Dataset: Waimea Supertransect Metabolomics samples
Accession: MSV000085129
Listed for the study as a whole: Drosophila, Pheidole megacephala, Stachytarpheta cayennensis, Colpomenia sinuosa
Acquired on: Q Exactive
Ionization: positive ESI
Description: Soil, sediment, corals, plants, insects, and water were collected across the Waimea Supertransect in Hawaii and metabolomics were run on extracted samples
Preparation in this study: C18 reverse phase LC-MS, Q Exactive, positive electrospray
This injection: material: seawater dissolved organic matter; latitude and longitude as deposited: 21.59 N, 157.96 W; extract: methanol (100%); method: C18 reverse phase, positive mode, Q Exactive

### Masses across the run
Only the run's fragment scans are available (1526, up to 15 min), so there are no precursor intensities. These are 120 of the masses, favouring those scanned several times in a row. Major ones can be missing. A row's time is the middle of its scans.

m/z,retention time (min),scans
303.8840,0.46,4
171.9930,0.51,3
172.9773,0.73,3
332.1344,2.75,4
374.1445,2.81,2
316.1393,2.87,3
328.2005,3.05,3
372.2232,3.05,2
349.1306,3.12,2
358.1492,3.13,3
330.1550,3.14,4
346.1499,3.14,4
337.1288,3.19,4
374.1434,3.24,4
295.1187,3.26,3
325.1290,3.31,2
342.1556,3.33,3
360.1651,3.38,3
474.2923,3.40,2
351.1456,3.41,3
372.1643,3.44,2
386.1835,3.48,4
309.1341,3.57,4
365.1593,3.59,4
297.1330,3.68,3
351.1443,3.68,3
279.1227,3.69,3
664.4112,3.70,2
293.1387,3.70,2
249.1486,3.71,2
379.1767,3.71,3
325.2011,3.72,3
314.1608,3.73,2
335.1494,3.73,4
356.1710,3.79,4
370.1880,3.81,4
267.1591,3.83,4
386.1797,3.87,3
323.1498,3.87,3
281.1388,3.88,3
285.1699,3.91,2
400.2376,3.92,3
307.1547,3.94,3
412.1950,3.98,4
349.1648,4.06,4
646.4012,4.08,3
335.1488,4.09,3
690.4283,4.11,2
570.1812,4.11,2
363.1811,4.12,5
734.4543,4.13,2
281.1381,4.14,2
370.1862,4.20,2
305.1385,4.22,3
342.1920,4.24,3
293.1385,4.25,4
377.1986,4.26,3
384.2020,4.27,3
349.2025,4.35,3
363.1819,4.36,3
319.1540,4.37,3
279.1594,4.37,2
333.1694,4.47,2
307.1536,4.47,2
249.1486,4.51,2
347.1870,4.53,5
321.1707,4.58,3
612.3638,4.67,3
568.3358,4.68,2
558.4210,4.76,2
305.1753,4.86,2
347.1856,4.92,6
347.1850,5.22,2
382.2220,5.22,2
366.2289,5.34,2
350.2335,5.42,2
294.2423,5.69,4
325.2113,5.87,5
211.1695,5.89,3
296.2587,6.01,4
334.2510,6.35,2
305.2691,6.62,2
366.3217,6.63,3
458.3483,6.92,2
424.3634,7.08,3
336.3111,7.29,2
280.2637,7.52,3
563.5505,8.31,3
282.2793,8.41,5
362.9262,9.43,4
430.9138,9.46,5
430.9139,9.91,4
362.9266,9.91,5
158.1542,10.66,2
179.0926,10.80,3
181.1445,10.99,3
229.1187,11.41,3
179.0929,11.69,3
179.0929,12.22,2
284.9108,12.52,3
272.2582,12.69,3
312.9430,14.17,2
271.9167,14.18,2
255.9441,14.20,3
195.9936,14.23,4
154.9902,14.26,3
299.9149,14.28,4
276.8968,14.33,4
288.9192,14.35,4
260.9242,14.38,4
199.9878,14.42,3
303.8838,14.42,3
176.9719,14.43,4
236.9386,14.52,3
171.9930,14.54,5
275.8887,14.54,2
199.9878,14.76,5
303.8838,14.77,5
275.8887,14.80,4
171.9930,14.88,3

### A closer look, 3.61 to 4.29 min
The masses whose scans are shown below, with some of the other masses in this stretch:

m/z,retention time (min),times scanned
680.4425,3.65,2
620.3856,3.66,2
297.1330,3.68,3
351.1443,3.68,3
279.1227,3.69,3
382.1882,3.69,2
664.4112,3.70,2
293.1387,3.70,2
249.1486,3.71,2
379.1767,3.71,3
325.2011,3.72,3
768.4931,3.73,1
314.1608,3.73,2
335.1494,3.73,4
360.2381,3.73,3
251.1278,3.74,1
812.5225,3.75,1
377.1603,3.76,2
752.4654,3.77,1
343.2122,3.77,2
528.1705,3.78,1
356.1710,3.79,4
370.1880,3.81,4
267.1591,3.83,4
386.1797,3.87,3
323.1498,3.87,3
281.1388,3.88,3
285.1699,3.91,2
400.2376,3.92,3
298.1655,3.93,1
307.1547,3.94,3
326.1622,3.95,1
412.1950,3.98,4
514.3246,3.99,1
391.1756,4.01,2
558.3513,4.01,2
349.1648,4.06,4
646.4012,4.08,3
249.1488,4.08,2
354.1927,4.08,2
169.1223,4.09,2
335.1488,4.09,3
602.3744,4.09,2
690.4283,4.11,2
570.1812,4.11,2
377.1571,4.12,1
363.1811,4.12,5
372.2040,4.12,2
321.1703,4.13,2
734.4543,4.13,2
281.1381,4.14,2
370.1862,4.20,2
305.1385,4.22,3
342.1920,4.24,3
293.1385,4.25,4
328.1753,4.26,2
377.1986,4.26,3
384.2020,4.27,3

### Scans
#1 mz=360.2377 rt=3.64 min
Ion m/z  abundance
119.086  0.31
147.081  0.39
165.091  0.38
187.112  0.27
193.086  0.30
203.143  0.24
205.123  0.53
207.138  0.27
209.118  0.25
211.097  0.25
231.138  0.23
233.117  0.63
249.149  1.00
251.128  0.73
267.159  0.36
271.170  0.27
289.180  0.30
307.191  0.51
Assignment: C18H34NO6+; most likely C18H30O6 as [M+NH4]+. No structure assigned.
Peak assignments: 307.191 C18H27O4+ (2 H2O + NH3 lost) | 289.180 C18H25O3+ | 271.170 C18H23O2+ | 267.159 C15H23O4+ | 249.149 C15H21O3+ | 231.138 C15H19O2+ | 193.086 C11H13O3+ | 187.112 C13H15O+ | 165.091 C10H13O2+ | 147.081 C10H11O+ | 119.086 C9H11+

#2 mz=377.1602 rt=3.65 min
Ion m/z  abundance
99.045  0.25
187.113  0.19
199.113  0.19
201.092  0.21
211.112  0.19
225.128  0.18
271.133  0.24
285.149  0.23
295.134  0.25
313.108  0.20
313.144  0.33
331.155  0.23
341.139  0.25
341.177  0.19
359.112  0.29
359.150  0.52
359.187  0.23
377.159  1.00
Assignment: The ion is C20H25O7+.
Peak assignments: 377.159 C20H25O7+ precursor | 359.150 C20H23O6+ (H2O lost) | 341.139 C20H21O5+ (2 H2O lost) | 331.155 C19H23O5+ (CH2O2 lost) | 313.144 C19H21O4+ (CH2O2 + H2O lost) | 313.108 C18H17O5+ | 295.134 C19H19O3+ | 285.149 C18H21O3+ (C2H4O4 lost) | 271.133 C17H19O3+ (C3H6O4 lost) | 225.128 C16H17O+ (C4H8O6 lost) | 211.112 C15H15O+ (C5H10O6 lost) | 201.092 C13H13O2+ (C7H12O5 lost) | 199.113 C14H15O+ (C6H10O6 lost) | 187.113 C13H15O+ (C7H10O6 lost) | 99.045 C5H7O2+

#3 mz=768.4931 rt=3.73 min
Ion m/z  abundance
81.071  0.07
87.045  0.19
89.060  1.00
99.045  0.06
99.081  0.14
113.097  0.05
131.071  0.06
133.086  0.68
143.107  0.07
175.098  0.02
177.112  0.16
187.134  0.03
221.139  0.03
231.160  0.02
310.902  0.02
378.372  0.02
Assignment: C34H74NO17+; most likely C34H70O17 as [M+NH4]+. No structure assigned. Class: Organooxygen compounds.
Possible structures for C34H70O17 [M+NH4]+ (probability): CCC(CO)(COCCOCCOCCOCCOCCOCCOCCO)COCCOCCOCCOCCOCCOCCOCCO (in silico) (7%) | CCC(COCCOCCOCCOCCO)(COCCOCCOCCOCCOCCO)COCCOCCOCCOCCOCCO (in silico) (4%) | not listed (89%)
Peak assignments: 177.112 C8H17O4+ | 143.107 C8H15O2+ | 133.086 C6H13O3+ | 131.071 C6H11O3+ | 113.097 C7H13O+ | 99.081 C6H11O+ | 99.045 C5H7O2+ | 89.060 C4H9O2+ | 87.045 C4H7O2+ | 81.071 C6H9+

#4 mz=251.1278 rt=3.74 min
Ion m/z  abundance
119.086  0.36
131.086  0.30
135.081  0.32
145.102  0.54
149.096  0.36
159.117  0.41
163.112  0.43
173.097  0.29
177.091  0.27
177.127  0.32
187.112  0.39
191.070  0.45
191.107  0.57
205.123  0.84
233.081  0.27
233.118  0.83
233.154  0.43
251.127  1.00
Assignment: The ion is C14H19O4+.
Peak assignments: 251.127 C14H19O4+ precursor | 233.118 C14H17O3+ (H2O lost) | 205.123 C13H17O2+ (CH2O2 lost) | 191.107 C12H15O2+ (C2H4O2 lost) | 191.070 C11H11O3+ (C3H8O lost) | 187.112 C13H15O+ (CH2O2 + H2O lost) | 177.127 C12H17O+ (C2H2O3 lost) | 177.091 C11H13O2+ (C3H6O2 lost) | 173.097 C12H13O+ (C2H6O3 lost) | 163.112 C11H15O+ (C3H4O3 lost) | 159.117 C12H15+ (C2H4O4 lost) | 149.096 C10H13O+ (C4H6O3 lost) | 145.102 C11H13+ (C3H6O4 lost) | 135.081 C9H11O+ (C5H8O3 lost) | 131.086 C10H11+ (C4H8O4 lost) | 119.086 C9H11+ (C5H8O4 lost)

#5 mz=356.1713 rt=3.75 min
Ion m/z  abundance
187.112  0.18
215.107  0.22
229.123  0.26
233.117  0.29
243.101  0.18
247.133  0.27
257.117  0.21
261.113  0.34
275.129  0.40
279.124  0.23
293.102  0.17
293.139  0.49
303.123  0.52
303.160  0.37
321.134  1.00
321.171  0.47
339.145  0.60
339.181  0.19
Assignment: C17H26NO7+; most likely C17H22O7 as [M+NH4]+. No structure assigned.
Peak assignments: 339.145 C17H23O7+ (NH3 lost) | 321.134 C17H21O6+ (H2O + NH3 lost) | 303.123 C17H19O5+ (2 H2O + NH3 lost) | 293.139 C16H21O5+ (CH5NO2 lost) | 293.102 C15H17O6+ | 279.124 C15H19O5+ (C2H7NO2 lost) | 275.129 C16H19O4+ | 261.113 C15H17O4+ | 257.117 C16H17O3+ | 247.133 C15H19O3+ (C2H7NO4 lost) | 233.117 C14H17O3+ (C3H9NO4 lost) | 229.123 C15H17O2+ | 215.107 C14H15O2+ | 187.112 C13H15O+ (C4H11NO6 lost)

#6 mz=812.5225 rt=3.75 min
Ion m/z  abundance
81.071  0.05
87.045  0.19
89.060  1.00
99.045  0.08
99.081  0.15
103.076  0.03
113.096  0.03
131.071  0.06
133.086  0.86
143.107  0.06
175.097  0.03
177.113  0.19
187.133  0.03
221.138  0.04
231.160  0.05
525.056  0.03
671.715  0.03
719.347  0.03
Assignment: C36H78NO18+; most likely C36H74O18 as [M+NH4]+. No structure assigned. Class: Organooxygen compounds.
Peak assignments: 231.160 C12H23O4+ | 177.113 C8H17O4+ | 143.107 C8H15O2+ | 133.086 C6H13O3+ | 131.071 C6H11O3+ | 99.081 C6H11O+ | 99.045 C5H7O2+ | 89.060 C4H9O2+ | 87.045 C4H7O2+ | 81.071 C6H9+

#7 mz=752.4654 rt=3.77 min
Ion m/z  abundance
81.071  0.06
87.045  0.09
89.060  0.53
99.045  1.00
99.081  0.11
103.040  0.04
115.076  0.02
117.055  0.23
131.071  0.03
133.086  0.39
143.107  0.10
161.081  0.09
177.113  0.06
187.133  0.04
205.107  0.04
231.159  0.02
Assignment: C33H70NO17+; most likely C33H66O17 as [M+NH4]+. No structure assigned.
Peak assignments: 187.133 C10H19O3+ | 177.113 C8H17O4+ | 161.081 C7H13O4+ | 143.107 C8H15O2+ | 133.086 C6H13O3+ | 117.055 C5H9O3+ | 103.040 C4H7O3+ | 99.081 C6H11O+ | 99.045 C5H7O2+ | 89.060 C4H9O2+ | 87.045 C4H7O2+ | 81.071 C6H9+

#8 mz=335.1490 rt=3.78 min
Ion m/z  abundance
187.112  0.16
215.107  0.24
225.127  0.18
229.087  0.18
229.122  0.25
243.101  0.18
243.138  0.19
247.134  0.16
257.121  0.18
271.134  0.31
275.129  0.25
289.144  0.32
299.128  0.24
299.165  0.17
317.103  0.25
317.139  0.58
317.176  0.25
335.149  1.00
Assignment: Ion formula probably C18H23O6+.
Peak assignments: 335.149 C18H23O6+ precursor | 317.139 C18H21O5+ (H2O lost) | 299.128 C18H19O4+ (2 H2O lost) | 289.144 C17H21O4+ (CH2O2 lost) | 275.129 C16H19O4+ (C2H4O2 lost) | 271.134 C17H19O3+ (CH2O2 + H2O lost) | 247.134 C15H19O3+ (C3H4O3 lost) | 243.138 C16H19O2+ (C2H4O4 lost) | 243.101 C15H15O3+ (C3H8O3 lost) | 229.122 C15H17O2+ (C3H6O4 lost) | 229.087 C14H13O3+ (C4H10O3 lost) | 225.127 C16H17O+ (C2H6O5 lost) | 215.107 C14H15O2+ (C4H8O4 lost) | 187.112 C13H15O+ (C5H8O5 lost)

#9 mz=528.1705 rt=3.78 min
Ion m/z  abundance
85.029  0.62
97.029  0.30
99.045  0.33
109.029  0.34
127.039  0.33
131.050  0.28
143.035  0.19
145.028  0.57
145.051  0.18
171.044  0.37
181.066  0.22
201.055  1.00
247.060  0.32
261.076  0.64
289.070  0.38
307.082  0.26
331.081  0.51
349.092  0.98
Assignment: Ion formula probably C23H30NO13+.
Peak assignments: 349.092 C17H17O8+ (C6H13NO5 lost) | 331.081 C17H15O7+ (C6H15NO6 lost) | 307.082 C15H15O7+ | 289.070 C15H13O6+ | 261.076 C14H13O5+ | 247.060 C13H11O5+ | 201.055 C12H9O3+ | 181.066 C13H9O+ | 171.044 C11H7O2+ | 145.051 C6H9O4+ | 145.028 C9H5O2+ | 143.035 C6H7O4+ | 131.050 C9H7O+ | 127.039 C6H7O3+ | 109.029 C6H5O2+ | 99.045 C5H7O2+ | 97.029 C5H5O2+ | 85.029 C4H5O2+

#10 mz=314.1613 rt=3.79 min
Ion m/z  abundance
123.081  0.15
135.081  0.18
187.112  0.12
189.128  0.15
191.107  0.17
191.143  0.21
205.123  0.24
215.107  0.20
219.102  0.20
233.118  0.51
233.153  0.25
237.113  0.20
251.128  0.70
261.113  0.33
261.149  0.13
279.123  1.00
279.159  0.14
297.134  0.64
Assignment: C15H24NO6+; most likely C15H20O6 as [M+NH4]+. No structure assigned.
Peak assignments: 297.134 C15H21O6+ (NH3 lost) | 279.123 C15H19O5+ (H2O + NH3 lost) | 261.113 C15H17O4+ (2 H2O + NH3 lost) | 251.128 C14H19O4+ (CH5NO2 lost) | 237.113 C13H17O4+ (C2H7NO2 lost) | 233.118 C14H17O3+ | 219.102 C13H15O3+ | 215.107 C14H15O2+ | 205.123 C13H17O2+ (C2H7NO4 lost) | 191.143 C13H19O+ (C2H5NO5 lost) | 191.107 C12H15O2+ (C3H9NO4 lost) | 189.128 C13H17O+ (C2H7NO5 lost) | 187.112 C13H15O+ | 135.081 C9H11O+ (C6H13NO5 lost) | 123.081 C8H11O+ (C7H13NO5 lost)

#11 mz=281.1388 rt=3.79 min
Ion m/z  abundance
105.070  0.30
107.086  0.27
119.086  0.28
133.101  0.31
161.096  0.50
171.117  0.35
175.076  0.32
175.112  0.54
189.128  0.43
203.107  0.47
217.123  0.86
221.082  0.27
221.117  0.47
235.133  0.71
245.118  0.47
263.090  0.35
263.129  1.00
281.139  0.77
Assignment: C15H21O5+; most likely C15H20O5 as [M+H]+. No structure assigned.
Peak assignments: 281.139 C15H21O5+ precursor | 263.129 C15H19O4+ (H2O lost) | 245.118 C15H17O3+ (2 H2O lost) | 235.133 C14H19O3+ (CH2O2 lost) | 221.117 C13H17O3+ (C2H4O2 lost) | 221.082 C12H13O4+ (C3H8O lost) | 217.123 C14H17O2+ (CH2O2 + H2O lost) | 203.107 C13H15O2+ (C2H6O3 lost) | 189.128 C13H17O+ (C2H4O4 lost) | 175.112 C12H15O+ (C3H6O4 lost) | 175.076 C11H11O2+ (C4H10O3 lost) | 171.117 C13H15+ (C2H6O5 lost) | 161.096 C11H13O+ (C4H8O4 lost) | 133.101 C10H13+ (C5H8O5 lost) | 119.086 C9H11+ (C6H10O5 lost) | 107.086 C8H11+ (C7H10O5 lost) | 105.070 C8H9+ (C7H12O5 lost)

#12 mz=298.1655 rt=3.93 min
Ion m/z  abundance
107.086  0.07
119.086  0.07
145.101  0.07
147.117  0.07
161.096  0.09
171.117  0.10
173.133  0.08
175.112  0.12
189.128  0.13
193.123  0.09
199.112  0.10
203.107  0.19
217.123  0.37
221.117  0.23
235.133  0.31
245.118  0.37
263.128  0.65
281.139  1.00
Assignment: Elutes with scan 11, and the two masses fit one molecule, C15H20O5, as [M+H]+ there and [M+NH4]+ here. So this ion is probably C15H24NO5+.
Peak assignments: 281.139 C15H21O5+ (NH3 lost) | 263.128 C15H19O4+ (H2O + NH3 lost) | 245.118 C15H17O3+ (2 H2O + NH3 lost) | 235.133 C14H19O3+ (CH5NO2 lost) | 221.117 C13H17O3+ (C2H7NO2 lost) | 217.123 C14H17O2+ | 203.107 C13H15O2+ | 199.112 C14H15O+ | 193.123 C12H17O2+ (C3H7NO3 lost) | 189.128 C13H17O+ (C2H7NO4 lost) | 175.112 C12H15O+ (C3H9NO4 lost) | 173.133 C13H17+ (C2H7NO5 lost) | 171.117 C13H15+ | 161.096 C11H13O+ (C4H11NO4 lost) | 147.117 C11H15+ (C4H9NO5 lost) | 145.101 C11H13+ (C4H11NO5 lost) | 119.086 C9H11+ (C6H13NO5 lost) | 107.086 C8H11+ (C7H13NO5 lost)

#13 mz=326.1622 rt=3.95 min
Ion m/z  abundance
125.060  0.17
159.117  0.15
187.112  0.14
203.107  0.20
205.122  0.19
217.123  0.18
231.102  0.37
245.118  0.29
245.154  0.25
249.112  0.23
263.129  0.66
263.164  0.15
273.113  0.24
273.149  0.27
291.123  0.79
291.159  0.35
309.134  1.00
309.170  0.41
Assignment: C16H24NO6+; most likely C16H20O6 as [M+NH4]+. No structure assigned.
Peak assignments: 309.134 C16H21O6+ (NH3 lost) | 291.123 C16H19O5+ (H2O + NH3 lost) | 273.113 C16H17O4+ (2 H2O + NH3 lost) | 263.129 C15H19O4+ (CH5NO2 lost) | 249.112 C14H17O4+ (C2H7NO2 lost) | 245.118 C15H17O3+ | 231.102 C14H15O3+ | 217.123 C14H17O2+ (C2H7NO4 lost) | 205.122 C13H17O2+ (C3H7NO4 lost) | 203.107 C13H15O2+ (C3H9NO4 lost) | 187.112 C13H15O+ (C3H9NO5 lost) | 159.117 C12H15+ (C4H9NO6 lost) | 125.060 C7H9O2+

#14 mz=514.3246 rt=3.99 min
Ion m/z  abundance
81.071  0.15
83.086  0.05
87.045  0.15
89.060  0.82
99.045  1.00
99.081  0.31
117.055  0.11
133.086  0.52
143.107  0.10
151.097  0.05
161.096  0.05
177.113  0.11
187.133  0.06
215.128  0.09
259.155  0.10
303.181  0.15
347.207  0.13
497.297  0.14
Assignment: C23H48NO11+; most likely C23H44O11 as [M+NH4]+. No structure assigned.
Peak assignments: 497.297 C23H45O11+ (NH3 lost) | 259.155 C13H23O5+ | 215.128 C11H19O4+ | 187.133 C10H19O3+ | 177.113 C8H17O4+ | 161.096 C11H13O+ | 151.097 C6H15O4+ | 143.107 C8H15O2+ | 133.086 C6H13O3+ | 117.055 C5H9O3+ | 99.081 C6H11O+ | 99.045 C5H7O2+ | 89.060 C4H9O2+ | 87.045 C4H7O2+ | 83.086 C6H11+ | 81.071 C6H9+

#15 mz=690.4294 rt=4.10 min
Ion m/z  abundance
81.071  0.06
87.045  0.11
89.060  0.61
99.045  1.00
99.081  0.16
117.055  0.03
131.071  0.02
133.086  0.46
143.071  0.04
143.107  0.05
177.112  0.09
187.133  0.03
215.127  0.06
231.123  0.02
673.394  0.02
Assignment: C31H64NO15+; most likely C31H60O15 as [M+NH4]+. No structure assigned.
Possible structures for C31H60O15 [M+NH4]+ (probability): C#CCOCCOCCOCCOCCOCCOCCOCCOCCOCCOCCOCCOCCOCCOCCO (19%) | C=CC(=O)OCCOCCOCCOCCOCCOCCOCCOCCOCCOCCOCCOCCOCCOCC (6%) | not listed (75%)
Peak assignments: 177.112 C8H17O4+ | 143.107 C8H15O2+ | 143.071 C7H11O3+ | 133.086 C6H13O3+ | 99.081 C6H11O+ | 99.045 C5H7O2+ | 89.060 C4H9O2+ | 87.045 C4H7O2+ | 81.071 C6H9+

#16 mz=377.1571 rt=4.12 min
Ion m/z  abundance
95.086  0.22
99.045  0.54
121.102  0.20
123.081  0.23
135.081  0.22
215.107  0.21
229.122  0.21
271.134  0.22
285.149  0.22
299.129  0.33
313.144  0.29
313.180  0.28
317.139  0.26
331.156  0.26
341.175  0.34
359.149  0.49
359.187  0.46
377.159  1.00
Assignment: The ion is C20H25O7+.
Peak assignments: 377.159 C20H25O7+ precursor | 359.149 C20H23O6+ (H2O lost) | 331.156 C19H23O5+ (CH2O2 lost) | 317.139 C18H21O5+ (C2H4O2 lost) | 313.144 C19H21O4+ (CH2O2 + H2O lost) | 299.129 C18H19O4+ (C2H6O3 lost) | 285.149 C18H21O3+ (C2H4O4 lost) | 271.134 C17H19O3+ (C3H6O4 lost) | 229.122 C15H17O2+ (C5H8O5 lost) | 215.107 C14H15O2+ (C6H10O5 lost) | 135.081 C9H11O+ | 123.081 C8H11O+ | 121.102 C9H13+ | 99.045 C5H7O2+ | 95.086 C7H11+

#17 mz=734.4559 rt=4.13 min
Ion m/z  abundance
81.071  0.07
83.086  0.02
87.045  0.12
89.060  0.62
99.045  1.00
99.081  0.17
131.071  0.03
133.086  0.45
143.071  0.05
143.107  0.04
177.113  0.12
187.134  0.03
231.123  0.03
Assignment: C33H68NO16+; most likely C33H64O16 as [M+NH4]+. No structure assigned.
Peak assignments: 177.113 C8H17O4+ | 143.107 C8H15O2+ | 143.071 C7H11O3+ | 133.086 C6H13O3+ | 99.081 C6H11O+ | 99.045 C5H7O2+ | 89.060 C4H9O2+ | 87.045 C4H7O2+ | 81.071 C6H9+

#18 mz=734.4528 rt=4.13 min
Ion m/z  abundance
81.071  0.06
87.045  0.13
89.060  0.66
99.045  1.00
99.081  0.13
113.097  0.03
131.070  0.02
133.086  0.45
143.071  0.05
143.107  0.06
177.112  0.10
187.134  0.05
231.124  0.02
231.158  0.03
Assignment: C33H68NO16+; most likely C33H64O16 as [M+NH4]+. No structure assigned.
Peak assignments: 187.134 C10H19O3+ | 177.112 C8H17O4+ | 143.107 C8H15O2+ | 143.071 C7H11O3+ | 133.086 C6H13O3+ | 99.081 C6H11O+ | 99.045 C5H7O2+ | 89.060 C4H9O2+ | 87.045 C4H7O2+ | 81.071 C6H9+

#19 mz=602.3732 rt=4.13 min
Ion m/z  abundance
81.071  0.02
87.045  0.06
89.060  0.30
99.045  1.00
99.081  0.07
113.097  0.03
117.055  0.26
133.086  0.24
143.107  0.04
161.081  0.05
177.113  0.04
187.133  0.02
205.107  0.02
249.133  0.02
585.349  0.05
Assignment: C27H56NO13+; most likely C27H52O13 as [M+NH4]+. No structure assigned.
Peak assignments: 585.349 C27H53O13+ (NH3 lost) | 161.081 C7H13O4+ | 133.086 C6H13O3+ | 117.055 C5H9O3+ | 99.081 C6H11O+ | 99.045 C5H7O2+ | 89.060 C4H9O2+ | 87.045 C4H7O2+

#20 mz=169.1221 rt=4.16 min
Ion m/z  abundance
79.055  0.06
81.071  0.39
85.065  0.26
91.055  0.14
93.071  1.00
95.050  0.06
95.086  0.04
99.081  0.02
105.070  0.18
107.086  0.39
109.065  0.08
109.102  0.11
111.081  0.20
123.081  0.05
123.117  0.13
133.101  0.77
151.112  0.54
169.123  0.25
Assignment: The ion is C10H17O2+.
Peak assignments: 169.123 C10H17O2+ precursor | 151.112 C10H15O+ (H2O lost) | 133.101 C10H13+ (2 H2O lost) | 123.117 C9H15+ (CH2O2 lost) | 123.081 C8H11O+ (C2H6O lost) | 111.081 C7H11O+ (C3H6O lost) | 109.102 C8H13+ (C2H4O2 lost) | 109.065 C7H9O+ (C3H8O lost) | 107.086 C8H11+ (C2H6O2 lost) | 105.070 C8H9+ | 95.050 C6H7O+ (C4H10O lost) | 93.071 C7H9+ (C3H8O2 lost) | 91.055 C7H7+ | 85.065 C5H9O+ (C5H8O lost) | 81.071 C6H9+ (C4H8O2 lost) | 79.055 C6H7+ (C4H10O2 lost)

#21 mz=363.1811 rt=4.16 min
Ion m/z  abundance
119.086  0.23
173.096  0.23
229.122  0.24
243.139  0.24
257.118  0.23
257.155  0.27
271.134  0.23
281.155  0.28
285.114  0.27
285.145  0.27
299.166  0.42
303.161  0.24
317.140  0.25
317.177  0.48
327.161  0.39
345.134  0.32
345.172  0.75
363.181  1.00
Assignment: The ion is C20H27O6+.
Peak assignments: 363.181 C20H27O6+ precursor | 345.172 C20H25O5+ (H2O lost) | 327.161 C20H23O4+ (2 H2O lost) | 317.177 C19H25O4+ (CH2O2 lost) | 317.140 C18H21O5+ (C2H6O lost) | 303.161 C18H23O4+ (C2H4O2 lost) | 299.166 C19H23O3+ (CH2O2 + H2O lost) | 285.114 C17H17O4+ | 281.155 C19H21O2+ | 271.134 C17H19O3+ (C3H8O3 lost) | 257.155 C17H21O2+ (C3H6O4 lost) | 257.118 C16H17O3+ (C4H10O3 lost) | 243.139 C16H19O2+ (C4H8O4 lost) | 173.096 C12H13O+ (C8H14O5 lost) | 119.086 C9H11+

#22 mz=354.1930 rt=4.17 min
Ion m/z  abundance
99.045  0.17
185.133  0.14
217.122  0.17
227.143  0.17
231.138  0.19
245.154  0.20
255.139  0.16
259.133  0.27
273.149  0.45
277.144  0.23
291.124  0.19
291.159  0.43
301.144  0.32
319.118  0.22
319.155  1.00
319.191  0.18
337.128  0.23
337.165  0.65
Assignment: C18H28NO6+; most likely C18H24O6 as [M+NH4]+. No structure assigned.
Peak assignments: 337.165 C18H25O6+ (NH3 lost) | 319.155 C18H23O5+ (H2O + NH3 lost) | 301.144 C18H21O4+ (2 H2O + NH3 lost) | 291.159 C17H23O4+ (CH5NO2 lost) | 291.124 C16H19O5+ | 277.144 C16H21O4+ (C2H7NO2 lost) | 273.149 C17H21O3+ | 259.133 C16H19O3+ | 255.139 C17H19O2+ | 245.154 C16H21O2+ (C2H7NO4 lost) | 231.138 C15H19O2+ (C3H9NO4 lost) | 227.143 C16H19O+ | 217.122 C14H17O2+ (C4H11NO4 lost) | 185.133 C14H17+ (C4H11NO6 lost) | 99.045 C5H7O2+

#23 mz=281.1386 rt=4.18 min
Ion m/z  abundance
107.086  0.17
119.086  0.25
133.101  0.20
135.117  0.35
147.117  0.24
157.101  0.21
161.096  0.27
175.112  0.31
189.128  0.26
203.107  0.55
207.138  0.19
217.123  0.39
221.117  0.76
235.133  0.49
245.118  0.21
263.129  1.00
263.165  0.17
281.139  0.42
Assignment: C15H21O5+; most likely C15H20O5 as [M+H]+. No structure assigned.
Peak assignments: 281.139 C15H21O5+ precursor | 263.129 C15H19O4+ (H2O lost) | 245.118 C15H17O3+ (2 H2O lost) | 235.133 C14H19O3+ (CH2O2 lost) | 221.117 C13H17O3+ (C2H4O2 lost) | 217.123 C14H17O2+ (CH2O2 + H2O lost) | 207.138 C13H19O2+ (C2H2O3 lost) | 203.107 C13H15O2+ (C2H6O3 lost) | 189.128 C13H17O+ (C2H4O4 lost) | 175.112 C12H15O+ (C3H6O4 lost) | 161.096 C11H13O+ (C4H8O4 lost) | 157.101 C12H13+ (C3H8O5 lost) | 147.117 C11H15+ (C4H6O5 lost) | 135.117 C10H15+ (C5H6O5 lost) | 133.101 C10H13+ (C5H8O5 lost) | 119.086 C9H11+ (C6H10O5 lost) | 107.086 C8H11+ (C7H10O5 lost)

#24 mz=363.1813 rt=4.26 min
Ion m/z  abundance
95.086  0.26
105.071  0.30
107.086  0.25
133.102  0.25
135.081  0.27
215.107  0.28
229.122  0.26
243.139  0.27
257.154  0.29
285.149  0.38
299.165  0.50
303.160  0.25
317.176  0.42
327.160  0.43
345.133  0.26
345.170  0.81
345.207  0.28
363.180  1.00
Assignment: The ion is C20H27O6+.
Peak assignments: 363.180 C20H27O6+ precursor | 345.170 C20H25O5+ (H2O lost) | 327.160 C20H23O4+ (2 H2O lost) | 317.176 C19H25O4+ (CH2O2 lost) | 303.160 C18H23O4+ (C2H4O2 lost) | 299.165 C19H23O3+ (CH2O2 + H2O lost) | 285.149 C18H21O3+ (C2H6O3 lost) | 257.154 C17H21O2+ (C3H6O4 lost) | 243.139 C16H19O2+ (C4H8O4 lost) | 229.122 C15H17O2+ (C5H10O4 lost) | 215.107 C14H15O2+ (C6H12O4 lost) | 135.081 C9H11O+ | 133.102 C10H13+ | 107.086 C8H11+ | 105.071 C8H9+ | 95.086 C7H11+

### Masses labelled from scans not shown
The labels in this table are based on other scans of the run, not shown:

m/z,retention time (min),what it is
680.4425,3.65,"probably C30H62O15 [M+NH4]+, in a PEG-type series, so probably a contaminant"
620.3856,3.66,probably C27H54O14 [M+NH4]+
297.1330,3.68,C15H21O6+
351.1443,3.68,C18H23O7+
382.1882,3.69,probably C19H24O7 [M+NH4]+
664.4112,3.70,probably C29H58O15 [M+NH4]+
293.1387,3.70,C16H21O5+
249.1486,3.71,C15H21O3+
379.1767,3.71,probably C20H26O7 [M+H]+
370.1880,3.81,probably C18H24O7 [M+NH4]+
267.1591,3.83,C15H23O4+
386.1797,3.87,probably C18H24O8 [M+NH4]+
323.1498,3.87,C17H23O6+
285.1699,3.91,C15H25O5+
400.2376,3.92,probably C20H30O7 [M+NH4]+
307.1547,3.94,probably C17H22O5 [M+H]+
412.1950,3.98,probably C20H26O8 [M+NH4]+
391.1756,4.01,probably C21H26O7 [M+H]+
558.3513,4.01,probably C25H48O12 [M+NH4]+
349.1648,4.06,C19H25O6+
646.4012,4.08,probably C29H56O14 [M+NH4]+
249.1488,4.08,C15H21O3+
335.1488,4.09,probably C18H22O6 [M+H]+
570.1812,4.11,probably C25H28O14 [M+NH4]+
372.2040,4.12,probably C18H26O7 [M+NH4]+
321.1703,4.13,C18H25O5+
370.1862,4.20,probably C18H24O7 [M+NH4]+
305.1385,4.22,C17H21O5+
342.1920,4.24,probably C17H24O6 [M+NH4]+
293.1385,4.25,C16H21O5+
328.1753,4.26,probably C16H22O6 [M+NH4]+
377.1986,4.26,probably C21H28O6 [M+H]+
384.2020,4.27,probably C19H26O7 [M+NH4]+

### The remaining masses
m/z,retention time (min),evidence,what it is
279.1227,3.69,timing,probably [M+H-H2O]+ of the molecule that gives 314.1608 (C15H20O6)
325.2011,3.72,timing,probably [M+H-H2O]+ of the molecule that gives 360.2381 (C18H30O6)
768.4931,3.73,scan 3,"probably C34H70O17 [M+NH4]+, in a PEG-type series, so probably a contaminant"
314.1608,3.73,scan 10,probably C15H20O6 [M+NH4]+
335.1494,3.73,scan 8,tentatively C18H23O6+
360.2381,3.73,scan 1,probably C18H30O6 [M+NH4]+
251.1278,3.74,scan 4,C14H19O4+
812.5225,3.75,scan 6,probably C36H74O18 [M+NH4]+
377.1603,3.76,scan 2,C20H25O7+
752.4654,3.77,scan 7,probably C33H66O17 [M+NH4]+
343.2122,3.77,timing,probably [M+H]+ of the molecule that gives 360.2381 (C18H30O6)
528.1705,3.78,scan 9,tentatively C23H30NO13+
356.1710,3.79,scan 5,probably C17H22O7 [M+NH4]+
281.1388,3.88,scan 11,probably C15H20O5 [M+H]+
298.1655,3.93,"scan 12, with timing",probably [M+NH4]+ of the molecule that gives 281.1388 (C15H20O5)
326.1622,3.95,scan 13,probably C16H20O6 [M+NH4]+
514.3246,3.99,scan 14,probably C23H44O11 [M+NH4]+
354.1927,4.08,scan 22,probably C18H24O6 [M+NH4]+
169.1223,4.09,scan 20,C10H17O2+
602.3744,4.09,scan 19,probably C27H52O13 [M+NH4]+
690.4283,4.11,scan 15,probably C31H60O15 [M+NH4]+
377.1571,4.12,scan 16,C20H25O7+
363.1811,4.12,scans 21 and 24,C20H27O6+
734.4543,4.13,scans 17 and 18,probably C33H64O16 [M+NH4]+
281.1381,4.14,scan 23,probably C15H20O5 [M+H]+

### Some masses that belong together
- At 3.73 min, 2 masses probably come from one molecule, C15H20O6: 314.1608 [M+NH4]+ and 279.1227 [M+H-H2O]+.
- At 3.73 min, 3 masses probably come from one molecule, C18H30O6: 360.2381 [M+NH4]+, 343.2122 [M+H]+ and 325.2011 [M+H-H2O]+.
- At 3.88 min, 2 masses probably come from one molecule, C15H20O5: 281.1388 [M+H]+ and 298.1655 [M+NH4]+.